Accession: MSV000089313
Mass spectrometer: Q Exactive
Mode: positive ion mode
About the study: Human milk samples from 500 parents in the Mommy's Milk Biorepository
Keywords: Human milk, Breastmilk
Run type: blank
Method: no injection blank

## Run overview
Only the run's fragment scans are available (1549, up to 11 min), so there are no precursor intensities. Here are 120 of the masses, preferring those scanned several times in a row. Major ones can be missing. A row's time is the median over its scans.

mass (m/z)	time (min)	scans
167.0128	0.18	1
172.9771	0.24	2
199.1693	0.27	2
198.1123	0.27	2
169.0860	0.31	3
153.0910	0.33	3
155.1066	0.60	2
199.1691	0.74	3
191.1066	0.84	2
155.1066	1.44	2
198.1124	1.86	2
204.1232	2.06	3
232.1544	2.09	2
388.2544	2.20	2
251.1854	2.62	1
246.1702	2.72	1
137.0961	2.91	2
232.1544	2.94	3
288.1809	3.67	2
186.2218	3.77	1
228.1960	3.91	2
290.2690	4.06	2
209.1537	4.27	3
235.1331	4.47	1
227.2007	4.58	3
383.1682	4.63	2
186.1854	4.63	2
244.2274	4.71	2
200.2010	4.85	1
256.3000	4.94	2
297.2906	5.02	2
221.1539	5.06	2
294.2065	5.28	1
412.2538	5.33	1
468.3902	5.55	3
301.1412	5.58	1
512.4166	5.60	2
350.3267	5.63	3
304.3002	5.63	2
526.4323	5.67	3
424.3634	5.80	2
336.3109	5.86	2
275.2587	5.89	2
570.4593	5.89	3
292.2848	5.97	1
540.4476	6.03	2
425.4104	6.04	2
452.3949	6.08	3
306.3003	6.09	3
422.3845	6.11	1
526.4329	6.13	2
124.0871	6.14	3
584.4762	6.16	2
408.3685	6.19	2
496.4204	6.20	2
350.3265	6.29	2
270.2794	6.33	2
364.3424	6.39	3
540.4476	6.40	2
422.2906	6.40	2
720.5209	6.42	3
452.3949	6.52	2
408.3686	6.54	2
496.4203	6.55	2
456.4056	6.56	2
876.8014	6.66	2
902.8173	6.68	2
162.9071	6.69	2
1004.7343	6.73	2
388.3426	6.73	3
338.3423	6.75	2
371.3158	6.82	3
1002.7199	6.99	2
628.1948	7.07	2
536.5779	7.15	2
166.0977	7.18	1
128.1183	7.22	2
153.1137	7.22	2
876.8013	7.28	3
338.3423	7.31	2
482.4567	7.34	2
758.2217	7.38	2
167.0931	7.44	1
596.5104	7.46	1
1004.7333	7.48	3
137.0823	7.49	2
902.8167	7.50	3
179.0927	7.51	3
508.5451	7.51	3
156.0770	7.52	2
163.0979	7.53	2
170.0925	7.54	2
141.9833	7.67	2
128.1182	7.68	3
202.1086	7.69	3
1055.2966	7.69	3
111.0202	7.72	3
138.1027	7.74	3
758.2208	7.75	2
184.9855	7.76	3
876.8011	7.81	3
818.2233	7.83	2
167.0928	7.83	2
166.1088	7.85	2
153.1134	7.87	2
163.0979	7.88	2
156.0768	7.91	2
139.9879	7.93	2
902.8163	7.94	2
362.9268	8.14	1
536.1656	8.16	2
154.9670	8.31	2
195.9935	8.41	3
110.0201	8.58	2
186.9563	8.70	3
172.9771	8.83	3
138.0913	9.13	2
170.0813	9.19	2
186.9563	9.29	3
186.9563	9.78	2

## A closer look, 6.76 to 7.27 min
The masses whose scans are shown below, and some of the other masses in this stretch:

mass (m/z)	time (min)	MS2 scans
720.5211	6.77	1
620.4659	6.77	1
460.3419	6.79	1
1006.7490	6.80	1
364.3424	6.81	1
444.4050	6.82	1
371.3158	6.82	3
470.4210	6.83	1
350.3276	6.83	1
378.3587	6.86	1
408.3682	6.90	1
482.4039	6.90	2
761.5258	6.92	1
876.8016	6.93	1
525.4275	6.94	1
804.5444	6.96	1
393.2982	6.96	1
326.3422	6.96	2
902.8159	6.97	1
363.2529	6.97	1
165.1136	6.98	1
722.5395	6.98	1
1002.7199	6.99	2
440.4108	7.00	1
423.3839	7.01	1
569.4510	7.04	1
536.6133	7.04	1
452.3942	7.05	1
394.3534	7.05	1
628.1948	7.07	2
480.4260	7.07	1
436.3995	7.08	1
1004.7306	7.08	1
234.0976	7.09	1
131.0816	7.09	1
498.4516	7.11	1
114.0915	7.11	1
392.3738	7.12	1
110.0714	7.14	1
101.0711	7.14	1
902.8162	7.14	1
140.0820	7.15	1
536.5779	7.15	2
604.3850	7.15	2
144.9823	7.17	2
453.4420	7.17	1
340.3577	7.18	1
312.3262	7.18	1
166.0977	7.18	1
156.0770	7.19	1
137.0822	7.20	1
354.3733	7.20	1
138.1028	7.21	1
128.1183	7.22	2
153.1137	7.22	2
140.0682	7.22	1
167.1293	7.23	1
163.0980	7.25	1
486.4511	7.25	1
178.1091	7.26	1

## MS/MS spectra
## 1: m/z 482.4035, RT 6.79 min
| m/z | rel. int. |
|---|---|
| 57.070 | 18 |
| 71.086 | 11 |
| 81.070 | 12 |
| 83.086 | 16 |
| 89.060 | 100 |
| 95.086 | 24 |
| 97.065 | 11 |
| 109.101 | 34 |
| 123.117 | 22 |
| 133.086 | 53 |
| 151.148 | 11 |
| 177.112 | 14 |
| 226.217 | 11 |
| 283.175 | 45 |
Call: Ion C25H56NO7+, likely [M+NH4]+ of C25H52O7; structure open. Confidence 0.92.
Candidates for C25H52O7 [M+NH4]+, with the chance of each:
  CCCCCCCCCCCCCOCCOCCOCCOCCOCCOCCO, p=0.15
  CCCCCCCCCCCC(C)OCCOCCOCCOCCOCCOCCO (in silico), p=0.05
  something else, p=0.80
Peak formulas, by exact mass:
  m/z 283.175 C12H27O7+
  m/z 226.217 C14H28NO+
  m/z 151.148 C11H19+
  m/z 123.117 C9H15+
  m/z 109.101 C8H13+
  m/z 97.065 C6H9O+
  m/z 95.086 C7H11+
  m/z 83.086 C6H11+
  m/z 81.070 C6H9+
  m/z 71.086 C5H11+
  m/z 57.070 C4H9+

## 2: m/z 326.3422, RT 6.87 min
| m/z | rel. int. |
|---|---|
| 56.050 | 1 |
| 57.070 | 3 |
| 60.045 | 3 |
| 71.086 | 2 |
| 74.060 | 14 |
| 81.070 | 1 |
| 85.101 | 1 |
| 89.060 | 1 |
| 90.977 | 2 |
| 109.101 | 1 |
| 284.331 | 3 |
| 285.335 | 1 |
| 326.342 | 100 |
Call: Ion C21H44NO+, likely [M+H]+ of C21H43NO; structure open. Confidence 0.94.
Candidates for C21H43NO [M+H]+, with the chance of each:
  N-methyl-N-octadecylacetamide, CCCCCCCCCCCCCCCCCCN(C)C(C)=O, p=0.30
  something else, p=0.70
Peak formulas, by exact mass:
  m/z 326.342 C21H44NO+ precursor
  m/z 284.331 C19H42N+ (C2H2O lost)
  m/z 85.101 C6H13+
  m/z 74.060 C3H8NO+
  m/z 71.086 C5H11+
  m/z 60.045 C2H6NO+
  m/z 57.070 C4H9+
  m/z 56.050 C3H6N+

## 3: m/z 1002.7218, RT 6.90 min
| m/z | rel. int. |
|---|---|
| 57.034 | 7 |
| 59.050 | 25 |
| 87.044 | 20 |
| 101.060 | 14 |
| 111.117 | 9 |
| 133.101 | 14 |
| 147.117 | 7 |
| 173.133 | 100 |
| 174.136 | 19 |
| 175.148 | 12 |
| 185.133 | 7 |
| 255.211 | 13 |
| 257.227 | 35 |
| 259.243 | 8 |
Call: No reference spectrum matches. Formula: undetermined. Low-mass fragments fit 173.133 C13H17+, 147.117 C11H15+, 133.101 C10H13+, 111.117 C8H15+, 101.060 C5H9O2+, 87.044 C4H7O2+, 59.050 C3H7O+, 57.034 C3H5O+.

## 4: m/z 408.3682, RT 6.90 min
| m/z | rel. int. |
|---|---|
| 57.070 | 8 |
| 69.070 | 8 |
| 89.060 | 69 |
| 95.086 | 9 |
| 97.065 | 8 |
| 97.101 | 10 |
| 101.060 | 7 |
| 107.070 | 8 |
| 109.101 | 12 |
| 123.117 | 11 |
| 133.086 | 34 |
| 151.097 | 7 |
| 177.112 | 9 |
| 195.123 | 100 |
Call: Tentatively 2-[2-[2-(2-tetradecoxyethoxy)ethoxy]ethoxy]ethanol, CCCCCCCCCCCCCCOCCOCCOCCOCCO or a related isomer (C22H46O5, [M+NH4]+). Confidence 0.58. Class: Organooxygen compounds.
Peak formulas, by exact mass:
  m/z 195.123 C8H19O5+
  m/z 151.097 C6H15O4+
  m/z 123.117 C9H15+
  m/z 109.101 C8H13+
  m/z 107.070 C4H11O3+
  m/z 101.060 C5H9O2+
  m/z 97.101 C7H13+
  m/z 97.065 C6H9O+
  m/z 95.086 C7H11+
  m/z 69.070 C5H9+
  m/z 57.070 C4H9+

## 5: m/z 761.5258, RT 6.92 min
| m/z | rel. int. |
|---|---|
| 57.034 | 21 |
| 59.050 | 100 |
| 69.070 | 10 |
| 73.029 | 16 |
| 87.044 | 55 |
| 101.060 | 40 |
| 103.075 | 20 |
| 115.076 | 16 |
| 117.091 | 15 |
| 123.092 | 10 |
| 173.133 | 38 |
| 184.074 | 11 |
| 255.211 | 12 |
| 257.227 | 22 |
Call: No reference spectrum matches. Formula: undetermined. Low-mass fragments fit 173.133 C13H17+, 123.092 C7H11N2+, 117.091 C6H13O2+, 115.076 C6H11O2+, 103.075 C5H11O2+, 101.060 C5H9O2+, 87.044 C4H7O2+, 73.029 C3H5O2+, 69.070 C5H9+, 59.050 C3H7O+, 57.034 C3H5O+.

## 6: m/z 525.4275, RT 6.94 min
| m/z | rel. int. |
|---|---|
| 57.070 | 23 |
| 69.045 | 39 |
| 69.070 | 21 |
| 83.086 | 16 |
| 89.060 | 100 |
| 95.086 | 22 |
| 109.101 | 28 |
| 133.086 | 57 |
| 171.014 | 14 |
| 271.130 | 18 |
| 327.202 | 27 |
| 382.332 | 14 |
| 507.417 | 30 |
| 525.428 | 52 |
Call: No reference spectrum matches. Formula: undetermined. Precursor loses H2O to 507.417. Low-mass fragments fit 133.086 C6H13O3+, 109.101 C8H13+, 95.086 C7H11+, 89.060 C4H9O2+, 83.086 C6H11+, 69.070 C5H9+, 69.045 C3H5N2+, 57.070 C4H9+. Often a marker: 133.086 (polyethylene glycol unit), 89.060 (polyethylene glycol unit); isomers are possible.

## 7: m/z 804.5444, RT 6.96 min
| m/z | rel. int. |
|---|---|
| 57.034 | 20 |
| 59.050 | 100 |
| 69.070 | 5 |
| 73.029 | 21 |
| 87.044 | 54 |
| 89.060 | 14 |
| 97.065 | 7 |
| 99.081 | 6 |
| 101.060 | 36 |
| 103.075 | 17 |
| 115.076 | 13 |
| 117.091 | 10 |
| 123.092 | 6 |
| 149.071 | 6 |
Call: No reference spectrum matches. Formula: undetermined. Low-mass fragments fit 123.092 C7H11N2+, 117.091 C6H13O2+, 115.076 C6H11O2+, 103.075 C5H11O2+, 101.060 C5H9O2+, 99.081 C6H11O+, 97.065 C6H9O+, 89.060 C4H9O2+, 87.044 C4H7O2+, 73.029 C3H5O2+, 69.070 C5H9+, 59.050 C3H7O+, 57.034 C3H5O+.

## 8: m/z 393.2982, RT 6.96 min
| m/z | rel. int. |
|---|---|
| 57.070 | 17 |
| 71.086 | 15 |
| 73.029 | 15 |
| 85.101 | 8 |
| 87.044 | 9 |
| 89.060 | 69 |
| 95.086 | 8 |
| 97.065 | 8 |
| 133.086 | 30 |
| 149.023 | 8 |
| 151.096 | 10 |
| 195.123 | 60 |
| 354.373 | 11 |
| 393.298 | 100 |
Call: Tentatively the lipid MG 19:1 (C22H42O4, [M+Na]+). Confidence 0.51.
Peak formulas, by exact mass:
  m/z 393.298 C22H42NaO4+ precursor
  m/z 151.096 C6H15O4+
  m/z 97.065 C6H9O+
  m/z 95.086 C7H11+
  m/z 87.044 C4H7O2+
  m/z 85.101 C6H13+
  m/z 73.029 C3H5O2+
  m/z 71.086 C5H11+
  m/z 57.070 C4H9+

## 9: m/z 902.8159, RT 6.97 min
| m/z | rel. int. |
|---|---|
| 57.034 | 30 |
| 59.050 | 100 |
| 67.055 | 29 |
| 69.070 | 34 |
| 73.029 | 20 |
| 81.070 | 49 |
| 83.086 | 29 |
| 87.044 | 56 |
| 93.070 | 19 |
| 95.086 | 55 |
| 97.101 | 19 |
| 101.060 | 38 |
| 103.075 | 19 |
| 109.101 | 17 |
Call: Tentative composition C57H108NO6+.
Peak formulas, by exact mass:
  m/z 109.101 C8H13+
  m/z 103.075 C5H11O2+
  m/z 101.060 C5H9O2+
  m/z 97.101 C7H13+
  m/z 95.086 C7H11+
  m/z 93.070 C7H9+
  m/z 87.044 C4H7O2+
  m/z 83.086 C6H11+
  m/z 81.070 C6H9+
  m/z 73.029 C3H5O2+
  m/z 69.070 C5H9+
  m/z 67.055 C5H7+
  m/z 59.050 C3H7O+
  m/z 57.034 C3H5O+

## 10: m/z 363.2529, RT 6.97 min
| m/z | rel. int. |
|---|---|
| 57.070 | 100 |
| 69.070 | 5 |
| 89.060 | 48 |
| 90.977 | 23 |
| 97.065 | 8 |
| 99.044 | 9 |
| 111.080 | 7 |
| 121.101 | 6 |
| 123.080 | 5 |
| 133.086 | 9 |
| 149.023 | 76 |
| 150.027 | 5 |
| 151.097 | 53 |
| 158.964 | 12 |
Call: Ion C22H35O4+, likely [M+H]+ of C22H34O4; structure open. Confidence 0.93. Class: Benzene and substituted derivatives.
Candidates for C22H34O4 [M+H]+, with the chance of each:
  Diisoheptyl phthalate, CC(C)CCCCOC(=O)c1ccccc1C(=O)OCCCCC(C)C, p=0.25
  Diheptyl phthalate, CCCCCCCOC(=O)c1ccccc1C(=O)OCCCCCCC, p=0.10
  bis(2-ethylpentyl) benzene-1,2-dicarboxylate, CCCC(CC)COC(=O)c1ccccc1C(=O)OCC(CC)CCC, p=0.03
  bis(2,4-dimethylpentan-3-yl) benzene-1,2-dicarboxylate, CC(C)C(OC(=O)c1ccccc1C(=O)OC(C(C)C)C(C)C)C(C)C, p=0.03
  bis(3-ethylpentan-3-yl) benzene-1,2-dicarboxylate, CCC(CC)(CC)OC(=O)c1ccccc1C(=O)OC(CC)(CC)CC, p=0.03
  something else, p=0.56
Peak formulas, by exact mass:
  m/z 151.097 C6H15O4+
  m/z 149.023 C8H5O3+
  m/z 123.080 C8H11O+
  m/z 121.101 C9H13+
  m/z 111.080 C7H11O+
  m/z 99.044 C5H7O2+
  m/z 97.065 C6H9O+
  m/z 69.070 C5H9+
  m/z 57.070 C4H9+

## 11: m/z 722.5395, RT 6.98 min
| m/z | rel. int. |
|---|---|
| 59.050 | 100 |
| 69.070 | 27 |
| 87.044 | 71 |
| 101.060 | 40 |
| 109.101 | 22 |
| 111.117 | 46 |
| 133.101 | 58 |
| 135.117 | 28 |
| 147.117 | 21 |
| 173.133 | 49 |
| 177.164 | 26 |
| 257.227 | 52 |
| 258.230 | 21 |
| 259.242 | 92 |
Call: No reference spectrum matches. Formula: undetermined. Low-mass fragments fit 173.133 C13H17+, 147.117 C11H15+, 135.117 C10H15+, 133.101 C10H13+, 111.117 C8H15+, 109.101 C8H13+, 101.060 C5H9O2+, 87.044 C4H7O2+, 69.070 C5H9+, 59.050 C3H7O+.

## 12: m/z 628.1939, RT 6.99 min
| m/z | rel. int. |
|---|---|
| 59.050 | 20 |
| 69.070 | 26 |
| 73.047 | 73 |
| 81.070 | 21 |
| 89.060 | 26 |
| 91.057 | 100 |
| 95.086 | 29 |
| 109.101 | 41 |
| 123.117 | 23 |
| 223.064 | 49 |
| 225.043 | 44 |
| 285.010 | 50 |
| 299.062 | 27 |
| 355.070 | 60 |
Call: Reads as siloxane background ion. Confidence 0.95.

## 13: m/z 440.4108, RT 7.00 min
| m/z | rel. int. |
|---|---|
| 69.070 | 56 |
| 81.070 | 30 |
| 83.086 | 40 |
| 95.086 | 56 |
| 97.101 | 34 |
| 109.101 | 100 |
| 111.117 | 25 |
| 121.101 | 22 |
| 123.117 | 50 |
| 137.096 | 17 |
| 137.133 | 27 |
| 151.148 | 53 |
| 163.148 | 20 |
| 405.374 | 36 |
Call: The ion is C27H54NO3+. Confidence 0.98.
Peak formulas, by exact mass:
  m/z 405.374 C27H49O2+ (H2O + NH3 lost)
  m/z 163.148 C12H19+
  m/z 151.148 C11H19+
  m/z 137.133 C10H17+
  m/z 137.096 C9H13O+
  m/z 123.117 C9H15+
  m/z 121.101 C9H13+
  m/z 111.117 C8H15+
  m/z 109.101 C8H13+
  m/z 97.101 C7H13+
  m/z 95.086 C7H11+
  m/z 83.086 C6H11+
  m/z 81.070 C6H9+
  m/z 69.070 C5H9+

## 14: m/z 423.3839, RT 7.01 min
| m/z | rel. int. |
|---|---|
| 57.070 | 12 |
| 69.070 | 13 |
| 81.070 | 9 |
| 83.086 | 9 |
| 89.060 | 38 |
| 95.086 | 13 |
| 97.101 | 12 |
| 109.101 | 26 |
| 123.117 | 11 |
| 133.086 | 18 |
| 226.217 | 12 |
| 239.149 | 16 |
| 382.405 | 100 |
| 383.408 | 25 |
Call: The ion is C27H51O3+. This ion alone may not settle the call. Much of the strong signal is not assigned to this ion.

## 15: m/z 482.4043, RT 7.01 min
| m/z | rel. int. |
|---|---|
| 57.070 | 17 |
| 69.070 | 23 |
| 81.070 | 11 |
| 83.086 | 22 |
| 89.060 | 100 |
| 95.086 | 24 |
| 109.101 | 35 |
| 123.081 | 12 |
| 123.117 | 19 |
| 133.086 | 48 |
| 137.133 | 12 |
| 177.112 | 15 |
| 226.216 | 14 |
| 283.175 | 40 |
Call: Ion C25H56NO7+, likely [M+NH4]+ of C25H52O7; structure open. Confidence 0.91.
Candidates for C25H52O7 [M+NH4]+, with the chance of each:
  CCCCCCCCCCCCCOCCOCCOCCOCCOCCOCCO, p=0.15
  CCCCCCCCCCCC(C)OCCOCCOCCOCCOCCOCCO (in silico), p=0.05
  something else, p=0.80
Peak formulas, by exact mass:
  m/z 283.175 C12H27O7+
  m/z 226.216 C14H28NO+
  m/z 137.133 C10H17+
  m/z 123.117 C9H15+
  m/z 123.081 C8H11O+
  m/z 109.101 C8H13+
  m/z 95.086 C7H11+
  m/z 83.086 C6H11+
  m/z 81.070 C6H9+
  m/z 69.070 C5H9+
  m/z 57.070 C4H9+

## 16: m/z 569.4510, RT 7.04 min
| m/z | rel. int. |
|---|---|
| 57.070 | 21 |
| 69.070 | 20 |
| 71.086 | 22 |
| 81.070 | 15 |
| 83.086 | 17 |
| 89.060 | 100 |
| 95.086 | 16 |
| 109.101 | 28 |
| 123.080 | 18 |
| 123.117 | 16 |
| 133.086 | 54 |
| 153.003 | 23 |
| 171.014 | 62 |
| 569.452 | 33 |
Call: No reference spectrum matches. Formula: undetermined. Low-mass fragments fit 133.086 C6H13O3+, 123.117 C9H15+, 123.080 C8H11O+, 109.101 C8H13+, 95.086 C7H11+, 89.060 C4H9O2+, 83.086 C6H11+, 81.070 C6H9+, 71.086 C5H11+, 69.070 C5H9+, 57.070 C4H9+. Often a marker: 133.086 (polyethylene glycol unit), 89.060 (polyethylene glycol unit); isomers are possible.

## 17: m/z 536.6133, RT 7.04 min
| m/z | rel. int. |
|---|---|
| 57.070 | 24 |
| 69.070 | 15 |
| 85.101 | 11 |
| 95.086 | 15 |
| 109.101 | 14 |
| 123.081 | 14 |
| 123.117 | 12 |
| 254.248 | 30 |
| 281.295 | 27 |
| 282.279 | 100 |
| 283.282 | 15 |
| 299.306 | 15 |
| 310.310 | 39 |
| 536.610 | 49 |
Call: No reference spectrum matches. Formula: undetermined. Low-mass fragments fit 123.117 C9H15+, 123.081 C8H11O+, 109.101 C8H13+, 95.086 C7H11+, 85.101 C6H13+, 69.070 C5H9+, 57.070 C4H9+.

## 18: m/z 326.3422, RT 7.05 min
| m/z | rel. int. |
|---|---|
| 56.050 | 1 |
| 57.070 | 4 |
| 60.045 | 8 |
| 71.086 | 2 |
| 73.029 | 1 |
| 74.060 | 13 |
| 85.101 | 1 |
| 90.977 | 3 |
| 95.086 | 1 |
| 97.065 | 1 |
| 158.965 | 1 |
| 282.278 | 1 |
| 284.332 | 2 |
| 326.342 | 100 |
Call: Ion C21H44NO+, likely [M+H]+ of C21H43NO; structure open. Confidence 0.91.
Candidates for C21H43NO [M+H]+, with the chance of each:
  N-methyl-N-octadecylacetamide, CCCCCCCCCCCCCCCCCCN(C)C(C)=O, p=0.29
  something else, p=0.71
Peak formulas, by exact mass:
  m/z 326.342 C21H44NO+ precursor
  m/z 284.332 C19H42N+ (C2H2O lost)
  m/z 97.065 C6H9O+
  m/z 95.086 C7H11+
  m/z 85.101 C6H13+
  m/z 74.060 C3H8NO+
  m/z 71.086 C5H11+
  m/z 60.045 C2H6NO+
  m/z 57.070 C4H9+
  m/z 56.050 C3H6N+

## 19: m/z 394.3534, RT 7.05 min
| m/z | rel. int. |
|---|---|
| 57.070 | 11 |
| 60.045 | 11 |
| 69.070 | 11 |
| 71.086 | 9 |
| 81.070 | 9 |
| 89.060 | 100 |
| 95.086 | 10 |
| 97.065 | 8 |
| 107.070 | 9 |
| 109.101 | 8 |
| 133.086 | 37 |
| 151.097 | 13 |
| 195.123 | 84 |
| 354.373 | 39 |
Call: Ion C21H48NO5+, likely [M+NH4]+ of C21H44O5; structure open. Confidence 0.90.
Candidates for C21H44O5 [M+NH4]+, with the chance of each:
  2-[2-[2-(2-tridecoxyethoxy)ethoxy]ethoxy]ethanol, CCCCCCCCCCCCCOCCOCCOCCOCCO, p=0.13
  2-[2-[2-(2-tridecan-7-yloxyethoxy)ethoxy]ethoxy]ethanol, CCCCCCC(CCCCCC)OCCOCCOCCOCCO, p=0.06
  CCCCCCCCCCCC(C)OCCOCCOCCOCCO (in silico), p=0.04
  something else, p=0.77
Peak formulas, by exact mass:
  m/z 195.123 C8H19O5+
  m/z 151.097 C6H15O4+
  m/z 109.101 C8H13+
  m/z 107.070 C4H11O3+
  m/z 97.065 C6H9O+
  m/z 95.086 C7H11+
  m/z 81.070 C6H9+
  m/z 71.086 C5H11+
  m/z 69.070 C5H9+
  m/z 57.070 C4H9+

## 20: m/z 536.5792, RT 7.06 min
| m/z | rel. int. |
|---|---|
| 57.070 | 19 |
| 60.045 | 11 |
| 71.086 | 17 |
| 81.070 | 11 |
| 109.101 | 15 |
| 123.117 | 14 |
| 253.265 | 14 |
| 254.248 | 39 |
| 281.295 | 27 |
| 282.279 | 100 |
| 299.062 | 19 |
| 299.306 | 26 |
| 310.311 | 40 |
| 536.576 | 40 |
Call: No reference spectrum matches. Formula: undetermined. Low-mass fragments fit 123.117 C9H15+, 109.101 C8H13+, 81.070 C6H9+, 71.086 C5H11+, 60.045 C2H6NO+, 57.070 C4H9+.

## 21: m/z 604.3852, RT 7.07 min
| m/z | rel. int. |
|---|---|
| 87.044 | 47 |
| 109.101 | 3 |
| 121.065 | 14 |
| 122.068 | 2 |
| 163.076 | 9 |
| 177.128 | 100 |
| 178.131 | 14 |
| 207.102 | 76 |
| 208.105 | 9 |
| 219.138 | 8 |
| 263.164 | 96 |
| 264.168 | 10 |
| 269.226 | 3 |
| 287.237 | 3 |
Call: Likely Cc1cc(CCC(=O)OCCOCCOCCOC(=O)CCc2cc(C)c(O)c(C(C)(C)C)c2)cc(C(C)(C)C)c1O (C34H50O8, [M+NH4]+). Confidence 0.85. Class: Benzene and substituted derivatives.
Candidates for C34H50O8 [M+NH4]+, with the chance of each:
  Cc1cc(CCC(=O)OCCOCCOCCOC(=O)CCc2cc(C)c(O)c(C(C)(C)C)c2)cc(C(C)(C)C)c1O, p=0.85
  something else, p=0.15
Peak formulas, by exact mass:
  m/z 263.164 C16H23O3+
  m/z 219.138 C14H19O2+
  m/z 207.102 C12H15O3+
  m/z 177.128 C12H17O+
  m/z 163.076 C10H11O2+
  m/z 121.065 C8H9O+
  m/z 87.044 C4H7O2+

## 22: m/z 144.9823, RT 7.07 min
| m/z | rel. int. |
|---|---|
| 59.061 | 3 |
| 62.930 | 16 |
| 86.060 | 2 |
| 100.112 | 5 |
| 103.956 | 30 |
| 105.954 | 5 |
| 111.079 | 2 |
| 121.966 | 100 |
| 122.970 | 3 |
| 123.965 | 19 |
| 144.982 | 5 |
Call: Reads as inorganic or metal-containing ion. Confidence 0.80.

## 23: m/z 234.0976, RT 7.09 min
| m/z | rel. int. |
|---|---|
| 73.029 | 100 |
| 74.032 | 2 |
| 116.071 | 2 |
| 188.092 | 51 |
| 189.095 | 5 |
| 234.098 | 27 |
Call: The ion is C9H16NO6+. Confidence 0.99.
Candidates for C9H15NO6 [M+H]+, with the chance of each:
  2-[bis(2-formyloxyethyl)amino]ethyl formate, O=COCCN(CCOC=O)CCOC=O, p=0.42
  3-[bis(2-formyloxyethyl)amino]propanoic acid, O=COCCN(CCOC=O)CCC(=O)O, p=0.05
  3-[bis(2-carboxyethyl)amino]propanoic acid, O=C(O)CCN(CCC(=O)O)CCC(=O)O, p=0.04
  something else, p=0.49
Peak formulas, by exact mass:
  m/z 234.098 C9H16NO6+ precursor
  m/z 188.092 C8H14NO4+ (CH2O2 lost)
  m/z 73.029 C3H5O2+

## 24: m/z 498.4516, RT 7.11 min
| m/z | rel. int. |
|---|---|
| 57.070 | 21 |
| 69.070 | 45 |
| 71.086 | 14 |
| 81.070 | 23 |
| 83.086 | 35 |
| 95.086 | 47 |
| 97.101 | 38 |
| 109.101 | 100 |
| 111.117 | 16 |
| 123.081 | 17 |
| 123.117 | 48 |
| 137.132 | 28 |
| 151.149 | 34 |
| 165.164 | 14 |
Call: Tentative composition C30H60NO4+. Confidence 0.61.
Peak formulas, by exact mass:
  m/z 165.164 C12H21+
  m/z 151.149 C11H19+
  m/z 137.132 C10H17+
  m/z 123.117 C9H15+
  m/z 123.081 C8H11O+
  m/z 111.117 C8H15+
  m/z 109.101 C8H13+
  m/z 97.101 C7H13+
  m/z 95.086 C7H11+
  m/z 83.086 C6H11+
  m/z 81.070 C6H9+
  m/z 71.086 C5H11+
  m/z 69.070 C5H9+
  m/z 57.070 C4H9+

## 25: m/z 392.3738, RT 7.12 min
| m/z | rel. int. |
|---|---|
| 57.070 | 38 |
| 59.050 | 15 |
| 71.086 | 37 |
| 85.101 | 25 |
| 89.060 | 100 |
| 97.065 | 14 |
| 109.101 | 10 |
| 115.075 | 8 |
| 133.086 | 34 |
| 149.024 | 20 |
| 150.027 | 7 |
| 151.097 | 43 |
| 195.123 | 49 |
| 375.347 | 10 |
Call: Tentatively 2-[2-(2-hexadecoxyethoxy)ethoxy]ethanol, CCCCCCCCCCCCCCCCOCCOCCOCCO or a related isomer (C22H46O4, [M+NH4]+). Confidence 0.51.
Peak formulas, by exact mass:
  m/z 375.347 C22H47O4+ (NH3 lost)
  m/z 151.097 C6H15O4+
  m/z 115.075 C6H11O2+
  m/z 109.101 C8H13+
  m/z 97.065 C6H9O+
  m/z 85.101 C6H13+
  m/z 71.086 C5H11+
  m/z 59.050 C3H7O+
  m/z 57.070 C4H9+

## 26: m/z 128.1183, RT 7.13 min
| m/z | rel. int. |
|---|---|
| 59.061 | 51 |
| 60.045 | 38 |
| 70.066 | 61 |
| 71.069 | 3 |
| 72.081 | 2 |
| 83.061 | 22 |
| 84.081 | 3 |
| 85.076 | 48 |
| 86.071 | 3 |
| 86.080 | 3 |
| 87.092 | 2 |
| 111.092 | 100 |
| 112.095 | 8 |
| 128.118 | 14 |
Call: The ion is C6H14N3+. Confidence 1.00.
Candidates for C6H13N3 [M+H]+, with the chance of each:
  2-(2-methyl-4,5-dihydroimidazol-1-yl)ethanamine, CC1=NCCN1CCN, p=0.10
  something else, p=0.90
Peak formulas, by exact mass:
  m/z 128.118 C6H14N3+ precursor
  m/z 111.092 C6H11N2+ (NH3 lost)
  m/z 85.076 C4H9N2+ (C2H5N lost)
  m/z 83.061 C4H7N2+ (C2H7N lost)
  m/z 70.066 C4H8N+ (C2H6N2 lost)
  m/z 59.061 C2H7N2+ (C4H7N lost)

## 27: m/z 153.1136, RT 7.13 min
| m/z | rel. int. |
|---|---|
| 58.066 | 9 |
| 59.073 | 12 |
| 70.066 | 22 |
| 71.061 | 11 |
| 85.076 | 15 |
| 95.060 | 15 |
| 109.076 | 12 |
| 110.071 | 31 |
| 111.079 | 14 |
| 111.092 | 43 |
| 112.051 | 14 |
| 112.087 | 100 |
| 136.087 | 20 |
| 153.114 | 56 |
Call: The ion is C7H13N4+. Confidence 0.98.
Peak formulas, by exact mass:
  m/z 153.114 C7H13N4+ precursor
  m/z 136.087 C7H10N3+ (NH3 lost)
  m/z 112.087 C5H10N3+ (C2H3N lost)
  m/z 111.092 C6H11N2+ (CH2N2 lost)
  m/z 110.071 C5H8N3+ (C2H5N lost)
  m/z 109.076 C6H9N2+ (CH4N2 lost)
  m/z 95.060 C5H7N2+ (C2H6N2 lost)
  m/z 85.076 C4H9N2+ (C3H4N2 lost)
  m/z 71.061 C3H7N2+ (C4H6N2 lost)
  m/z 70.066 C4H8N+ (C3H5N3 lost)
  m/z 58.066 C3H8N+ (C4H5N3 lost)

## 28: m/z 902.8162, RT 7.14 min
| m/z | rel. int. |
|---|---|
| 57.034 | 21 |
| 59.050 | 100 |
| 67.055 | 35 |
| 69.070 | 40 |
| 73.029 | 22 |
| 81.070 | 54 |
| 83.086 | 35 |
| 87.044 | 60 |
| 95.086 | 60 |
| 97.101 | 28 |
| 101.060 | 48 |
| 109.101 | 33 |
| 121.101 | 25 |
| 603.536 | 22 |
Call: Lipid: TG 54:3 (C57H104O6, [M+NH4]+). Sum composition; the individual chains are not resolved.
Peak formulas, by exact mass:
  m/z 603.536 C39H71O4+
  m/z 121.101 C9H13+
  m/z 109.101 C8H13+
  m/z 101.060 C5H9O2+
  m/z 97.101 C7H13+
  m/z 95.086 C7H11+
  m/z 87.044 C4H7O2+
  m/z 83.086 C6H11+
  m/z 81.070 C6H9+
  m/z 73.029 C3H5O2+
  m/z 69.070 C5H9+
  m/z 67.055 C5H7+
  m/z 59.050 C3H7O+
  m/z 57.034 C3H5O+

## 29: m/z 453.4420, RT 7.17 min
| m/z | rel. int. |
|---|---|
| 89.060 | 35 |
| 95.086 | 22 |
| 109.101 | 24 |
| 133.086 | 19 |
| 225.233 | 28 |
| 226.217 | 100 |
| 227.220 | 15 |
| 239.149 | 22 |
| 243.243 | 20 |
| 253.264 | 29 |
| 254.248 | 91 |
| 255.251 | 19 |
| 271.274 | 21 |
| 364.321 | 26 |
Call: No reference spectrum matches. Formula: undetermined. Low-mass fragments fit 133.086 C6H13O3+, 109.101 C8H13+, 95.086 C7H11+, 89.060 C4H9O2+. Often a marker: 133.086 (polyethylene glycol unit), 89.060 (polyethylene glycol unit); isomers are possible.

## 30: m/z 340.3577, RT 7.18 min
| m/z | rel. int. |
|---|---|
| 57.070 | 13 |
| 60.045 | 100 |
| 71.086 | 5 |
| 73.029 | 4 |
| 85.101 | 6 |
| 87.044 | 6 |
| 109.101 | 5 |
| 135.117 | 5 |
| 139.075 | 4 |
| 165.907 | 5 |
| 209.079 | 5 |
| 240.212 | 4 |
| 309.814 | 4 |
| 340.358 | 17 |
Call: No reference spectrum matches. Ranked ion formulas (unconfirmed): C22H46NO+, score 0.88. If right, neutral C22H45NO, [M+H]+. Under C22H46NO+: fragment formulas: 135.117 C10H15+, 109.101 C8H13+, 85.101 C6H13+, 71.086 C5H11+, 60.045 C2H6NO+, 57.070 C4H9+.

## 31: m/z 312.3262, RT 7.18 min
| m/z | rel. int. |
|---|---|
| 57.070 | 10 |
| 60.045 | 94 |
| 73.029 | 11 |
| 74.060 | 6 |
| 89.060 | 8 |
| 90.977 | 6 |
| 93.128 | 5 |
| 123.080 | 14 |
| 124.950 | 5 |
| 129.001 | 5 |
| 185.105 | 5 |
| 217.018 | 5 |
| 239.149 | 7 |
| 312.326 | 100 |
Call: Ion C20H42NO+, likely [M+H]+ of C20H41NO; structure open. Confidence 0.85.
Candidates for C20H41NO [M+H]+, with the chance of each:
  N-octadecylacetamide, CCCCCCCCCCCCCCCCCCNC(C)=O, p=0.07
  N-octadecan-2-ylacetamide, CCCCCCCCCCCCCCCCC(C)NC(C)=O, p=0.05
  something else, p=0.88
Peak formulas, by exact mass:
  m/z 312.326 C20H42NO+ precursor
  m/z 74.060 C3H8NO+
  m/z 60.045 C2H6NO+
  m/z 57.070 C4H9+

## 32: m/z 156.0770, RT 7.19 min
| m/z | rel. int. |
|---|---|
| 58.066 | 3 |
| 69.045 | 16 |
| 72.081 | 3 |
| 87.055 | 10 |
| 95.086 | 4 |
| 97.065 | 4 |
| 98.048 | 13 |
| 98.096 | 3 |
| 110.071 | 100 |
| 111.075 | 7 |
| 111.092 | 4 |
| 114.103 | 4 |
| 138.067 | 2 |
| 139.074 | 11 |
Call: Likely histidine, NC(Cc1c[nH]cn1)C(=O)O (C6H9N3O2, [M+H]+). Confidence 0.76.
Candidates for C6H9N3O2 [M+H]+, with the chance of each:
  histidine, NC(Cc1c[nH]cn1)C(=O)O, p=0.76
  something else, p=0.24
Peak formulas, by exact mass:
  m/z 139.074 C6H9N3O+•
  m/z 110.071 C5H8N3+ histidine immonium
  m/z 87.055 C3H7N2O+ (C3H3NO lost)
  m/z 69.045 C3H5N2+ (C3H5NO2 lost)

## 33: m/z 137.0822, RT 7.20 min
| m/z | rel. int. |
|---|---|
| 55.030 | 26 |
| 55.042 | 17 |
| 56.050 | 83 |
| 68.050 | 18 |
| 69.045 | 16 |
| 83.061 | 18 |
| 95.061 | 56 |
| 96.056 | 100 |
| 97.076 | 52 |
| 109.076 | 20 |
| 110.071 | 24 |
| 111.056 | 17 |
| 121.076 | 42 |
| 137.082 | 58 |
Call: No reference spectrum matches. Ranked ion formulas (unconfirmed): C6H9N4+, score 0.78. If right, neutral C6H8N4, [M+H]+. Under C6H9N4+: fragment formulas: 110.071 C5H8N3+, 97.076 C5H9N2+, 96.056 C4H6N3+, 95.061 C5H7N2+, 83.061 C4H7N2+, 69.045 C3H5N2+, 68.050 C4H6N+, 56.050 C3H6N+, 55.030 C2H3N2+. Precursor loses HCN to 110.071.

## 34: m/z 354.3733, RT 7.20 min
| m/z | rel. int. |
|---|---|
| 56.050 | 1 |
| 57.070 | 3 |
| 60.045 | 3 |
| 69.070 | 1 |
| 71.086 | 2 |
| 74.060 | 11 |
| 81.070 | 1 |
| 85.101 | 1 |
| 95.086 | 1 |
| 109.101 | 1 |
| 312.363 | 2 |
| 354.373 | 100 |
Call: Ion C23H48NO+, likely [M+H]+ of C23H47NO; structure open. Confidence 0.77.
Candidates for C23H47NO [M+H]+, with the chance of each:
  CCCCCCCCCCCCCCCCCCCCCNC(C)=O (in silico), p=0.13
  N-icosyl-N-methylacetamide, CCCCCCCCCCCCCCCCCCCCN(C)C(C)=O, p=0.06
  something else, p=0.81
Peak formulas, by exact mass:
  m/z 354.373 C23H48NO+ precursor
  m/z 312.363 C21H46N+ (C2H2O lost)
  m/z 109.101 C8H13+
  m/z 95.086 C7H11+
  m/z 85.101 C6H13+
  m/z 81.070 C6H9+
  m/z 74.060 C3H8NO+
  m/z 71.086 C5H11+
  m/z 69.070 C5H9+
  m/z 60.045 C2H6NO+
  m/z 57.070 C4H9+
  m/z 56.050 C3H6N+

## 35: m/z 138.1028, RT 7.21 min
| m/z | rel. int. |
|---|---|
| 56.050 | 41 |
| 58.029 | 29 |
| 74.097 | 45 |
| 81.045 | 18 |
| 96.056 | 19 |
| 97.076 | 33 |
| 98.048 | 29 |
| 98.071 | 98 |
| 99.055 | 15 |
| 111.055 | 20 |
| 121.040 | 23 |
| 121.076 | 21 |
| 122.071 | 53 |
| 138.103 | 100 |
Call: The ion is C7H12N3+. Confidence 0.98.
Peak formulas, by exact mass:
  m/z 138.103 C7H12N3+ precursor
  m/z 122.071 C6H8N3+ (CH4 lost)
  m/z 121.076 C7H9N2+ (NH3 lost)
  m/z 98.071 C4H8N3+ (C3H4 lost)
  m/z 97.076 C5H9N2+ (C2H3N lost)
  m/z 96.056 C4H6N3+ (C3H6 lost)
  m/z 81.045 C4H5N2+ (C3H7N lost)
  m/z 56.050 C3H6N+ (C4H6N2 lost)

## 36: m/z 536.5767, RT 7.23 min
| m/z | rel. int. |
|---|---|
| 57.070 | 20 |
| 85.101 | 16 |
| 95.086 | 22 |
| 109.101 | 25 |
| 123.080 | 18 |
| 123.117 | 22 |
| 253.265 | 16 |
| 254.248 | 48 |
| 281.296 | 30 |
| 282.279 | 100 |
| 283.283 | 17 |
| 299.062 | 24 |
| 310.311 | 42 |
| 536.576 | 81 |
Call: Tentative composition C36H74NO+. The call may need more than this one scan. Confidence 0.60.
Peak formulas, by exact mass:
  m/z 536.576 C36H74NO+ precursor
  m/z 310.311 C20H40NO+
  m/z 282.279 C18H36NO+
  m/z 254.248 C16H32NO+
  m/z 123.117 C9H15+
  m/z 109.101 C8H13+
  m/z 95.086 C7H11+
  m/z 85.101 C6H13+
  m/z 57.070 C4H9+

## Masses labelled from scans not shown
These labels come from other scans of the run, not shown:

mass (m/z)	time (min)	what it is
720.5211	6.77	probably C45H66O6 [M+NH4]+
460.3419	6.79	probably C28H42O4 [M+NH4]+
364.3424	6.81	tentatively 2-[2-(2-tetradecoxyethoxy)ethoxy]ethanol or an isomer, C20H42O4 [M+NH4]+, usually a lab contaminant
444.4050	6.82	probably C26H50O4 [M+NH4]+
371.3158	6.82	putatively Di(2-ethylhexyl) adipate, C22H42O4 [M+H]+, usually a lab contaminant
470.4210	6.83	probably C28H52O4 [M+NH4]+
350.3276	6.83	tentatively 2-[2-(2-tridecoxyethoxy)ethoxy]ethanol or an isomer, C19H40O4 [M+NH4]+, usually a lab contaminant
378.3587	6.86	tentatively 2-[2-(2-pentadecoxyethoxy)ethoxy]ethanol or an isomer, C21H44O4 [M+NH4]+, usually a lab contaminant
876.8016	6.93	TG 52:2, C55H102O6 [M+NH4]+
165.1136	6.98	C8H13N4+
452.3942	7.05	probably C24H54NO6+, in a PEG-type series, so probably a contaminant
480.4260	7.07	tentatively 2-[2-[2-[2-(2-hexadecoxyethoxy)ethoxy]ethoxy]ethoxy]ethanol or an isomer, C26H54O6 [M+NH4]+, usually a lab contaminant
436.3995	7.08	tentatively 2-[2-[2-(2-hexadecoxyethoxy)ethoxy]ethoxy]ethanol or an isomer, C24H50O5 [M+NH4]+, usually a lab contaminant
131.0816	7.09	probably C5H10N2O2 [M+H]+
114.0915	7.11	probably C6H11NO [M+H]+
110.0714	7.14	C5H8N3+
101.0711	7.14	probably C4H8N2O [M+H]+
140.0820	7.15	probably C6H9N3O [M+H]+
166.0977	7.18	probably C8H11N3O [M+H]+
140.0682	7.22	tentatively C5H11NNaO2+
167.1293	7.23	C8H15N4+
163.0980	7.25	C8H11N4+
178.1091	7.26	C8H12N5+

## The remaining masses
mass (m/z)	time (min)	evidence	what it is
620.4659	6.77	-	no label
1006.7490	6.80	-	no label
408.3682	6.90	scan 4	tentatively 2-[2-[2-(2-tetradecoxyethoxy)ethoxy]ethoxy]ethanol or an isomer, C22H46O5 [M+NH4]+, usually a lab contaminant
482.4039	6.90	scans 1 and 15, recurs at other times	probably C25H52O7 [M+NH4]+ (perhaps background, or a peak's tail)
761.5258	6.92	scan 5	no label
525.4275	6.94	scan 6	no label
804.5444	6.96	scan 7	no label
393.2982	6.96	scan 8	tentatively MG 19:1, C22H42O4 [M+Na]+
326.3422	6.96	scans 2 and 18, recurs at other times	probably C21H43NO [M+H]+ (perhaps background, or a peak's tail)
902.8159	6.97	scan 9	tentatively C57H108NO6+
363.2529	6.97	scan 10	probably C22H34O4 [M+H]+
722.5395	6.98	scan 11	no label
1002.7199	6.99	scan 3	no label
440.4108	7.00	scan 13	C27H54NO3+
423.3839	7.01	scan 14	probably C27H51O3+ (the spectrum may be mixed)
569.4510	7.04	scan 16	no label
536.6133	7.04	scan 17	no label
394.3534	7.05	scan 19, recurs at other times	probably C21H44O5 [M+NH4]+ (perhaps background, or a peak's tail)
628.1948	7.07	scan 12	probably a siloxane background ion
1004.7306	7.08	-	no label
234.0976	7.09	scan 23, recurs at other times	C9H16NO6+ (perhaps background, or a peak's tail)
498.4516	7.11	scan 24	tentatively C30H60NO4+
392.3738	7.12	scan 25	tentatively 2-[2-(2-hexadecoxyethoxy)ethoxy]ethanol or an isomer, C22H46O4 [M+NH4]+, usually a lab contaminant
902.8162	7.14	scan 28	TG 54:3, C57H104O6 [M+NH4]+
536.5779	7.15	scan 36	tentatively C36H74NO+
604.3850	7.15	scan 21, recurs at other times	likely Cc1cc(CCC(=O)OCCOCCOCCOC(=O)CCc2cc(C)c(O)c(C(C)(C)C)c2)cc(C(C)(C)C)c1O, C34H50O8 [M+NH4]+, usually a lab contaminant (perhaps background, or a peak's tail)
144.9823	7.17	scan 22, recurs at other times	probably an inorganic or metal-containing ion (perhaps background, or a peak's tail)
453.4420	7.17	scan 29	no label
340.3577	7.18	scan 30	no label
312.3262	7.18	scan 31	probably C20H41NO [M+H]+
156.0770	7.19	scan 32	likely histidine, C6H9N3O2 [M+H]+
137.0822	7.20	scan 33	no label
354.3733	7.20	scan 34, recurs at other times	probably C23H47NO [M+H]+ (perhaps background, or a peak's tail)
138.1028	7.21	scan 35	C7H12N3+
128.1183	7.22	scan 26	C6H14N3+
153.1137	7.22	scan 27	C7H13N4+
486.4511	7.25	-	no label